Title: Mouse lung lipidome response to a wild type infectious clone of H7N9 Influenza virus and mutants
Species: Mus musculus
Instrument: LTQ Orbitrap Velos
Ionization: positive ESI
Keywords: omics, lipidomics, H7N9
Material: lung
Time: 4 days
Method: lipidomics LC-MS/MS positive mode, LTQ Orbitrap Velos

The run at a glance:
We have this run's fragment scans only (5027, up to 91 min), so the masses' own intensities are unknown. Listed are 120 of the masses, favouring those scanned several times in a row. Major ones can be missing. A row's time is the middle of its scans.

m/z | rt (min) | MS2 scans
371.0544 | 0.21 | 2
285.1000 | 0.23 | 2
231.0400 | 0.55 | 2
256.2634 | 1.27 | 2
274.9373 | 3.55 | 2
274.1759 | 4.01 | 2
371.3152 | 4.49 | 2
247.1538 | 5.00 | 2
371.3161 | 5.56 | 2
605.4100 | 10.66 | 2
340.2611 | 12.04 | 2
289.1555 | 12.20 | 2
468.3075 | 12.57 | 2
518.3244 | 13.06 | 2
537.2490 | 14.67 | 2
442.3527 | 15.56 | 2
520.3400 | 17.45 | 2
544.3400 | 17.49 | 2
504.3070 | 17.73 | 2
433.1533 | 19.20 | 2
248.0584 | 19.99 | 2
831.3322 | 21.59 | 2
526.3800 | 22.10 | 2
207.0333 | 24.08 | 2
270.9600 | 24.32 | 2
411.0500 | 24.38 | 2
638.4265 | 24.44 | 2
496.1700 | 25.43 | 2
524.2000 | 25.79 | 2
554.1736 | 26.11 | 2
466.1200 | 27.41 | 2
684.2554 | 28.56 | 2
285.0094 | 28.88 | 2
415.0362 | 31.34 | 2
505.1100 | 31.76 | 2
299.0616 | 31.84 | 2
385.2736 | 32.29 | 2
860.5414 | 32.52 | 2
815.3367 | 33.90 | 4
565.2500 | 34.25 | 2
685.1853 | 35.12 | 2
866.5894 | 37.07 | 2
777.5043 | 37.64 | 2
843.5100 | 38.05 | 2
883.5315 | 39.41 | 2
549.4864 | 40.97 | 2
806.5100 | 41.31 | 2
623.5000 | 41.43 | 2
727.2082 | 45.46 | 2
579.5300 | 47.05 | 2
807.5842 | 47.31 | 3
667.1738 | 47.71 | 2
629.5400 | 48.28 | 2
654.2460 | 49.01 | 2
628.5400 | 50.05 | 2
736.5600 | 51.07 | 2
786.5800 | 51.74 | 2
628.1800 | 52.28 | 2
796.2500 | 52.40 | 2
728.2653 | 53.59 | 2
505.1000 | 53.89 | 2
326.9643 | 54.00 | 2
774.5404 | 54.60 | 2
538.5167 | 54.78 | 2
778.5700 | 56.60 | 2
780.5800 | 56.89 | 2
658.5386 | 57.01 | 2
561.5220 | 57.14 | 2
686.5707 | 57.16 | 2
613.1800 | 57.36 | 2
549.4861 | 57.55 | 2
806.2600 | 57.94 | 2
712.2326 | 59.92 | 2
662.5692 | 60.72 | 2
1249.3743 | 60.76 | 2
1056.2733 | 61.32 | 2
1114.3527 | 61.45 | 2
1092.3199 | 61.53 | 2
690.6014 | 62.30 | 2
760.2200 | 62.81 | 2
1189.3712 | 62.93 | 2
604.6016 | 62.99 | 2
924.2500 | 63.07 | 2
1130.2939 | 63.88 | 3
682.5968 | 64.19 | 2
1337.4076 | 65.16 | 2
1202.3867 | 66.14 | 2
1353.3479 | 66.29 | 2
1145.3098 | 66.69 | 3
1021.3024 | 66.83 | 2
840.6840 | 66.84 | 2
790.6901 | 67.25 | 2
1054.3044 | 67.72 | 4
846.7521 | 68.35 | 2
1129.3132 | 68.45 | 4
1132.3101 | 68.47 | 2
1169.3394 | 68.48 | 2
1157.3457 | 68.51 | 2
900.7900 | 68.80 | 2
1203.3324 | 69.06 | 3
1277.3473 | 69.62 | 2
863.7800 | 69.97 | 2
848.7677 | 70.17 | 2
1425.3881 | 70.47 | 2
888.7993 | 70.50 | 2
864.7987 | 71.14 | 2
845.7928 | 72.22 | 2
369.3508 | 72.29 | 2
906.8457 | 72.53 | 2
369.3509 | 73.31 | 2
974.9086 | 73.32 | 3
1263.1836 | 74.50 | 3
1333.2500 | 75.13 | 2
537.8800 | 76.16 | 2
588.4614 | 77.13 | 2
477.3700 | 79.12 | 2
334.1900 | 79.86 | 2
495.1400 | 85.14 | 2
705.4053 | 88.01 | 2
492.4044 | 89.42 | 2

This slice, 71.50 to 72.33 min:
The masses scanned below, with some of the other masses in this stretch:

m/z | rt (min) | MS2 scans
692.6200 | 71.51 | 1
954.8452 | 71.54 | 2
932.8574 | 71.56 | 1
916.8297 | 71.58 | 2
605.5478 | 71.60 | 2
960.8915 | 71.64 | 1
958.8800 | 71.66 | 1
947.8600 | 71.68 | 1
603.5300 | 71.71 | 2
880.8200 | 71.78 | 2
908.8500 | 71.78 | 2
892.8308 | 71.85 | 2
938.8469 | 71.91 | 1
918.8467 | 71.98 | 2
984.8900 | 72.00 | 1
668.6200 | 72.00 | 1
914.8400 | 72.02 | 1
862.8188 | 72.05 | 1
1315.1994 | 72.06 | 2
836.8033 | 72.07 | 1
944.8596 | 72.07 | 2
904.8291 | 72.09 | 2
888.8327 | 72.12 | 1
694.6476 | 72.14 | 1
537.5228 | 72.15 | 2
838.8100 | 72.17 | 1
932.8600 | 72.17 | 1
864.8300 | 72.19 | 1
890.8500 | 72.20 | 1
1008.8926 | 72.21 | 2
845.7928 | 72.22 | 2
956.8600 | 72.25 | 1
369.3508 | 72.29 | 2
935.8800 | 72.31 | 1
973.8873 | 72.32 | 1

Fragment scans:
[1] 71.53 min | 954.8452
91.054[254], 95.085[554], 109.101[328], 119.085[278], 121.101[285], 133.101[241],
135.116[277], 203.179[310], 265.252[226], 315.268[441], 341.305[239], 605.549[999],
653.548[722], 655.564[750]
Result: Lipid: TG 58:5 (C61H108O6, [M+NH4]+).
Peak assignments: m/z 91.054 C7H7+; m/z 95.085 C7H11+; m/z 109.101 C8H13+; m/z 119.085 C9H11+; m/z 121.101 C9H13+; m/z 133.101 C10H13+; m/z 135.116 C10H15+; m/z 203.179 C15H23+; m/z 265.252 C18H33O+; m/z 315.268 C22H35O+; m/z 341.305 C21H41O3+; m/z 605.549 C39H73O4+; m/z 653.548 C43H73O4+; m/z 655.564 C43H75O4+

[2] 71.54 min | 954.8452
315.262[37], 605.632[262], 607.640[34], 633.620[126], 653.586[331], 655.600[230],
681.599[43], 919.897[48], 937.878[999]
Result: Ion formula probably C61H112NO6+. A better scan would help confirm this. Some main peaks are unassigned, so the spectrum may be mixed.

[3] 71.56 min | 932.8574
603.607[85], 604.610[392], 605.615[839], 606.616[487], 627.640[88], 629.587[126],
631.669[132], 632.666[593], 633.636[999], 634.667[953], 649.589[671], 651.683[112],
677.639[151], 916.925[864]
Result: Ion formula probably C59H114NO6+. A better scan would help confirm this.

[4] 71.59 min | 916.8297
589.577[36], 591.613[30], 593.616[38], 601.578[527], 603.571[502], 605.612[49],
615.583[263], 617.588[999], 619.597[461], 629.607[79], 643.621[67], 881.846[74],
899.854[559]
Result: Ion formula probably C58H110NO6+.
Peak assignments: m/z 601.578 C37H77O5+; m/z 603.571 C40H75O3+; m/z 617.588 C41H77O3+; m/z 629.607 C39H81O5+; m/z 643.621 C40H83O5+

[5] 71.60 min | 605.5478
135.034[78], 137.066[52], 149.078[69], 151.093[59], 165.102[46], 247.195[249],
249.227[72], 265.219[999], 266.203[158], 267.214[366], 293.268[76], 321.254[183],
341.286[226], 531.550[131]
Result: Ion formula C39H73O4+; adduct and structure open. A better scan would help confirm this.

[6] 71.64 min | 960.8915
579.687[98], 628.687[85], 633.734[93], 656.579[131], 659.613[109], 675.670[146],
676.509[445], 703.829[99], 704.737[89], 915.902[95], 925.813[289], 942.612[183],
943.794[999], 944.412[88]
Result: Ion formula probably C61H118NO6+.

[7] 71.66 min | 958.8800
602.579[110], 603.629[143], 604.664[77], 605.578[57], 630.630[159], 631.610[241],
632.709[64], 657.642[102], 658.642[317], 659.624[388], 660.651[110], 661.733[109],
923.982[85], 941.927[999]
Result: Ion formula probably C61H116NO6+.

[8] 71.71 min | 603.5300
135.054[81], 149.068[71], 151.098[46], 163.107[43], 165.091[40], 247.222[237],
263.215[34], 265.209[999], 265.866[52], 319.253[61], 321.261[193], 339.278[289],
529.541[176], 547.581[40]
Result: Ion formula C39H71O4+; adduct and structure open. A better scan would help confirm this. Some main peaks are unassigned, so the spectrum may be mixed.

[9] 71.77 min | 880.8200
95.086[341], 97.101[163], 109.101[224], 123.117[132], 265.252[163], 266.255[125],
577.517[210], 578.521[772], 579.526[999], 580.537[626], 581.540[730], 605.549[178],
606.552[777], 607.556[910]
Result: Ion formula probably C55H108NO6+. The selected precursor is its M+2 isotope peak.

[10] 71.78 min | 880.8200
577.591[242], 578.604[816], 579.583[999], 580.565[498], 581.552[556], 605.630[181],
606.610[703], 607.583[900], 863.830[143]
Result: Ion formula C55H108NO6+; adduct and structure open. The selected precursor is its M+2 isotope peak.

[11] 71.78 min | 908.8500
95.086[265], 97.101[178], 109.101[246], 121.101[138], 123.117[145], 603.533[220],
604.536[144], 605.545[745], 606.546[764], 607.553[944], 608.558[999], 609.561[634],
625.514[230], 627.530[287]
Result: Small ions: 123.117 C9H15+, 121.101 C9H13+, 109.101 C8H13+, 97.101 C7H13+, 95.086 C7H11+.

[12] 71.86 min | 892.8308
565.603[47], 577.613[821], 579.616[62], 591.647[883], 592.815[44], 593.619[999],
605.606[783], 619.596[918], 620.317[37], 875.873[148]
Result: Ion formula probably C56H110NO6+. A better scan would help confirm this.

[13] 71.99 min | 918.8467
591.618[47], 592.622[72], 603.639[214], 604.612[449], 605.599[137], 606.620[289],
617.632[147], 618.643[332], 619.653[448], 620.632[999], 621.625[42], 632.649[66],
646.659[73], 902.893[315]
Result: Ion formula probably C58H112NO6+. Estimated probability 0.78. Likely class: Glycerolipids.
Peak assignments: m/z 606.620 C40H80NO2+; m/z 620.632 C41H82NO2+

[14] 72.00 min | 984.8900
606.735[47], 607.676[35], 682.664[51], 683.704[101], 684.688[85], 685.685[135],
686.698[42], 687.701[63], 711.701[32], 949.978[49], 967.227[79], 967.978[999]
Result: Ion formula probably C63H118NO6+. Some main peaks are unassigned, so the spectrum may be mixed.

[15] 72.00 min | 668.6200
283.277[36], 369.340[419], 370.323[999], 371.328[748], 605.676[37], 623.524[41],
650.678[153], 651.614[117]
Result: Ion formula probably C41H82NO5+. A better scan would help confirm this. Some main peaks are unassigned, so the spectrum may be mixed.

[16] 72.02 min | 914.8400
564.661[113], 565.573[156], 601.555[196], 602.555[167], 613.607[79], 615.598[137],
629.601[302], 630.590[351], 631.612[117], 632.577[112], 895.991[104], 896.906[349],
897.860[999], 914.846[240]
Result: Ion formula probably C59H110NO5+. The selected precursor is its M+2 isotope peak.

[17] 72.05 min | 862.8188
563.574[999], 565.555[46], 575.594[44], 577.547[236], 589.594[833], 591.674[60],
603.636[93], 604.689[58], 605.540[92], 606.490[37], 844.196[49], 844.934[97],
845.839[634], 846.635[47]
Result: Ion formula probably C55H108NO5+.
Peak assignments: m/z 563.574 C38H75O2+; m/z 565.555 C37H73O3+; m/z 589.594 C40H77O2+

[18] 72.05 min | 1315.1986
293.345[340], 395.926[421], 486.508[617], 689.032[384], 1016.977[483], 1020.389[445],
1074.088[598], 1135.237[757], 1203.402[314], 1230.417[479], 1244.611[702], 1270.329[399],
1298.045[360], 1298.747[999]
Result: Ion formula probably C90H156NO4+. Another ion of the same compound would help confirm this. Some main peaks are unassigned, so the spectrum may be mixed.

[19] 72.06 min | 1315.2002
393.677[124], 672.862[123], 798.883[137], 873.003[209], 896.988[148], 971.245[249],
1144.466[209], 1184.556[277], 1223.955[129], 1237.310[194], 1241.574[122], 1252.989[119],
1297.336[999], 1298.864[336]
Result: Ion formula probably C90H156NO4+. Another ion of the same compound would help confirm this. Some main peaks are unassigned, so the spectrum may be mixed.

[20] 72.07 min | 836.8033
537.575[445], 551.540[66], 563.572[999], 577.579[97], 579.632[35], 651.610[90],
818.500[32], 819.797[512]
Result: Ion formula probably C53H106NO5+. A better scan would help confirm this.

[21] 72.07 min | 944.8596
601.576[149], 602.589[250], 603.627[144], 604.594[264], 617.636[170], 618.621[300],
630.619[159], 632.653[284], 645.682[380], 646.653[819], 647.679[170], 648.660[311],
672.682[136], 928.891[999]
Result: Ion formula probably C60H114NO6+.

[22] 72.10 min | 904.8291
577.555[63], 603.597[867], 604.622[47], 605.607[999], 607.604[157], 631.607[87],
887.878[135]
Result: Ion formula C57H110NO6+; adduct and structure open. A better scan would help confirm this.

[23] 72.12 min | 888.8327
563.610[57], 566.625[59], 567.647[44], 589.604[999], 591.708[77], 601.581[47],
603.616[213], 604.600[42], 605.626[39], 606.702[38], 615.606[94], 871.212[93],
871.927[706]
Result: Ion formula probably C57H110NO5+. A better scan would help confirm this.

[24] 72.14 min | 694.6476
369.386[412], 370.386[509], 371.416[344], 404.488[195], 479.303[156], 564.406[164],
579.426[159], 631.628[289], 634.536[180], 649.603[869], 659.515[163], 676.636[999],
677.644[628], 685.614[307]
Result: Ion formula probably C47H84NO2+. Some main peaks are unassigned, so the spectrum may be mixed.

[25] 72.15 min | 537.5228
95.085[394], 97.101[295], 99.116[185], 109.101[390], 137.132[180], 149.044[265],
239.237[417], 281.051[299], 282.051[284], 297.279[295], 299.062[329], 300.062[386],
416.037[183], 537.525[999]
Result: Small ions: 137.132 C10H17+, 109.101 C8H13+, 99.116 C7H15+, 97.101 C7H13+, 95.085 C7H11+.

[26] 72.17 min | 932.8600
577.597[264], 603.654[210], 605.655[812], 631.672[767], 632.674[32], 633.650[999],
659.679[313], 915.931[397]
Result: Ion formula probably C59H114NO6+. A better scan would help confirm this.

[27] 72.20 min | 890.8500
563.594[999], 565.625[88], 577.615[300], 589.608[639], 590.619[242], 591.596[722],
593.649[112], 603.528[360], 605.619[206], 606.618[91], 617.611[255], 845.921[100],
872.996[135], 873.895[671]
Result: Ion formula probably C57H112NO5+.

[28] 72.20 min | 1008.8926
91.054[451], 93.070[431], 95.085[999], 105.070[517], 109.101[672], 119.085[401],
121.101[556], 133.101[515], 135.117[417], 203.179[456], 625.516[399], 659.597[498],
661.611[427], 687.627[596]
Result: Lipid: TG 62:6 (C65H114O6, [M+NH4]+). Sum composition; the individual chains are not resolved.
Peak assignments: m/z 91.054 C7H7+; m/z 93.070 C7H9+; m/z 95.085 C7H11+; m/z 105.070 C8H9+; m/z 109.101 C8H13+; m/z 119.085 C9H11+; m/z 121.101 C9H13+; m/z 133.101 C10H13+; m/z 135.117 C10H15+; m/z 203.179 C15H23+; m/z 625.516 C41H69O4+; m/z 659.597 C43H79O4+; m/z 661.611 C43H81O4+; m/z 687.627 C45H83O4+

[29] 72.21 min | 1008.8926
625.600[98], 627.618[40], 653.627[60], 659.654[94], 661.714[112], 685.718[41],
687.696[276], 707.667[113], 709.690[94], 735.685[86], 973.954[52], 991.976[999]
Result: Ion formula probably C65H118NO6+. Some main peaks are unassigned, so the spectrum may be mixed.

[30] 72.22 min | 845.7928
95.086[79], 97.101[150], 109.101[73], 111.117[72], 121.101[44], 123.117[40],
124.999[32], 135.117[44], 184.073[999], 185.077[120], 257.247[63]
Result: Small ions: 111.117 C8H15+, 109.101 C8H13+, 97.101 C7H13+, 95.086 C7H11+.

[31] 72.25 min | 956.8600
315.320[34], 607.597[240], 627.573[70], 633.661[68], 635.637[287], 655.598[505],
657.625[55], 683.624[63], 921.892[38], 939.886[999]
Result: Ion formula probably C61H114NO6+.

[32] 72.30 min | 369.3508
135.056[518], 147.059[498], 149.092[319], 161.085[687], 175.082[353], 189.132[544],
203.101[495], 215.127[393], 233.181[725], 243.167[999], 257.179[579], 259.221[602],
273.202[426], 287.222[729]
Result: Ion formula C27H45+; adduct and structure open. A better scan would help confirm this. Some main peaks are unassigned, so the spectrum may be mixed.

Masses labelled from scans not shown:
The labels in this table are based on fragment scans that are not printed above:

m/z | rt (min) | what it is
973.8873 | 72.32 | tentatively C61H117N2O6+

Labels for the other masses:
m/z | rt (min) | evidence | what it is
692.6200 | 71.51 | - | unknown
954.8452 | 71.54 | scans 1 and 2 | TG 58:5, C61H108O6 [M+NH4]+
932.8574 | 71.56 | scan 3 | tentatively C59H114NO6+
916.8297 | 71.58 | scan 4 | tentatively C58H110NO6+
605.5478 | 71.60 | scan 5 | probably C39H73O4+
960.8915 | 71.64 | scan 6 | tentatively C61H118NO6+
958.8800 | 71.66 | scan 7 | tentatively C61H116NO6+
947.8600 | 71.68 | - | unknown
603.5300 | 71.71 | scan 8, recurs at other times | probably C39H71O4+ (the spectrum may be mixed) (perhaps background, or a peak's tail)
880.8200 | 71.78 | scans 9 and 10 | perhaps an isotope peak of C55H108NO6+
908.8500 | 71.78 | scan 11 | unknown
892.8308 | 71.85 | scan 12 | tentatively C56H110NO6+
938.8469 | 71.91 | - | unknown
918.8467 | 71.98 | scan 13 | tentatively C58H112NO6+
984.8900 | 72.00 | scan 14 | tentatively C63H118NO6+ (the spectrum may be mixed)
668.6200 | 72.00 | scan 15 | tentatively C41H82NO5+ (the spectrum may be mixed)
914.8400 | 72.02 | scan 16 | perhaps an isotope peak of C59H110NO5+
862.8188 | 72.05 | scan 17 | tentatively C55H108NO5+
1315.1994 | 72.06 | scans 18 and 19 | tentatively C90H156NO4+ (the spectrum may be mixed)
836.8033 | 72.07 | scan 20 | tentatively C53H106NO5+
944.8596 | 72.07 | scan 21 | tentatively C60H114NO6+
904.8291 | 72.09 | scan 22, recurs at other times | probably C57H110NO6+ (perhaps background, or a peak's tail)
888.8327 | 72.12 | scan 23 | tentatively C57H110NO5+
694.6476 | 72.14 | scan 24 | tentatively C47H84NO2+ (the spectrum may be mixed)
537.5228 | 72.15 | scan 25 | unknown
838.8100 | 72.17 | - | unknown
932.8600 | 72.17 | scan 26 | tentatively C59H114NO6+
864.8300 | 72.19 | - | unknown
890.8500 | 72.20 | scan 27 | tentatively C57H112NO5+
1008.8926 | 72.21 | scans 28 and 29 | TG 62:6, C65H114O6 [M+NH4]+
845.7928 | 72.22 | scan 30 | unknown
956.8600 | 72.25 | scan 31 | tentatively C61H114NO6+
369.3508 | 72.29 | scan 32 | probably C27H45+ (the spectrum may be mixed)
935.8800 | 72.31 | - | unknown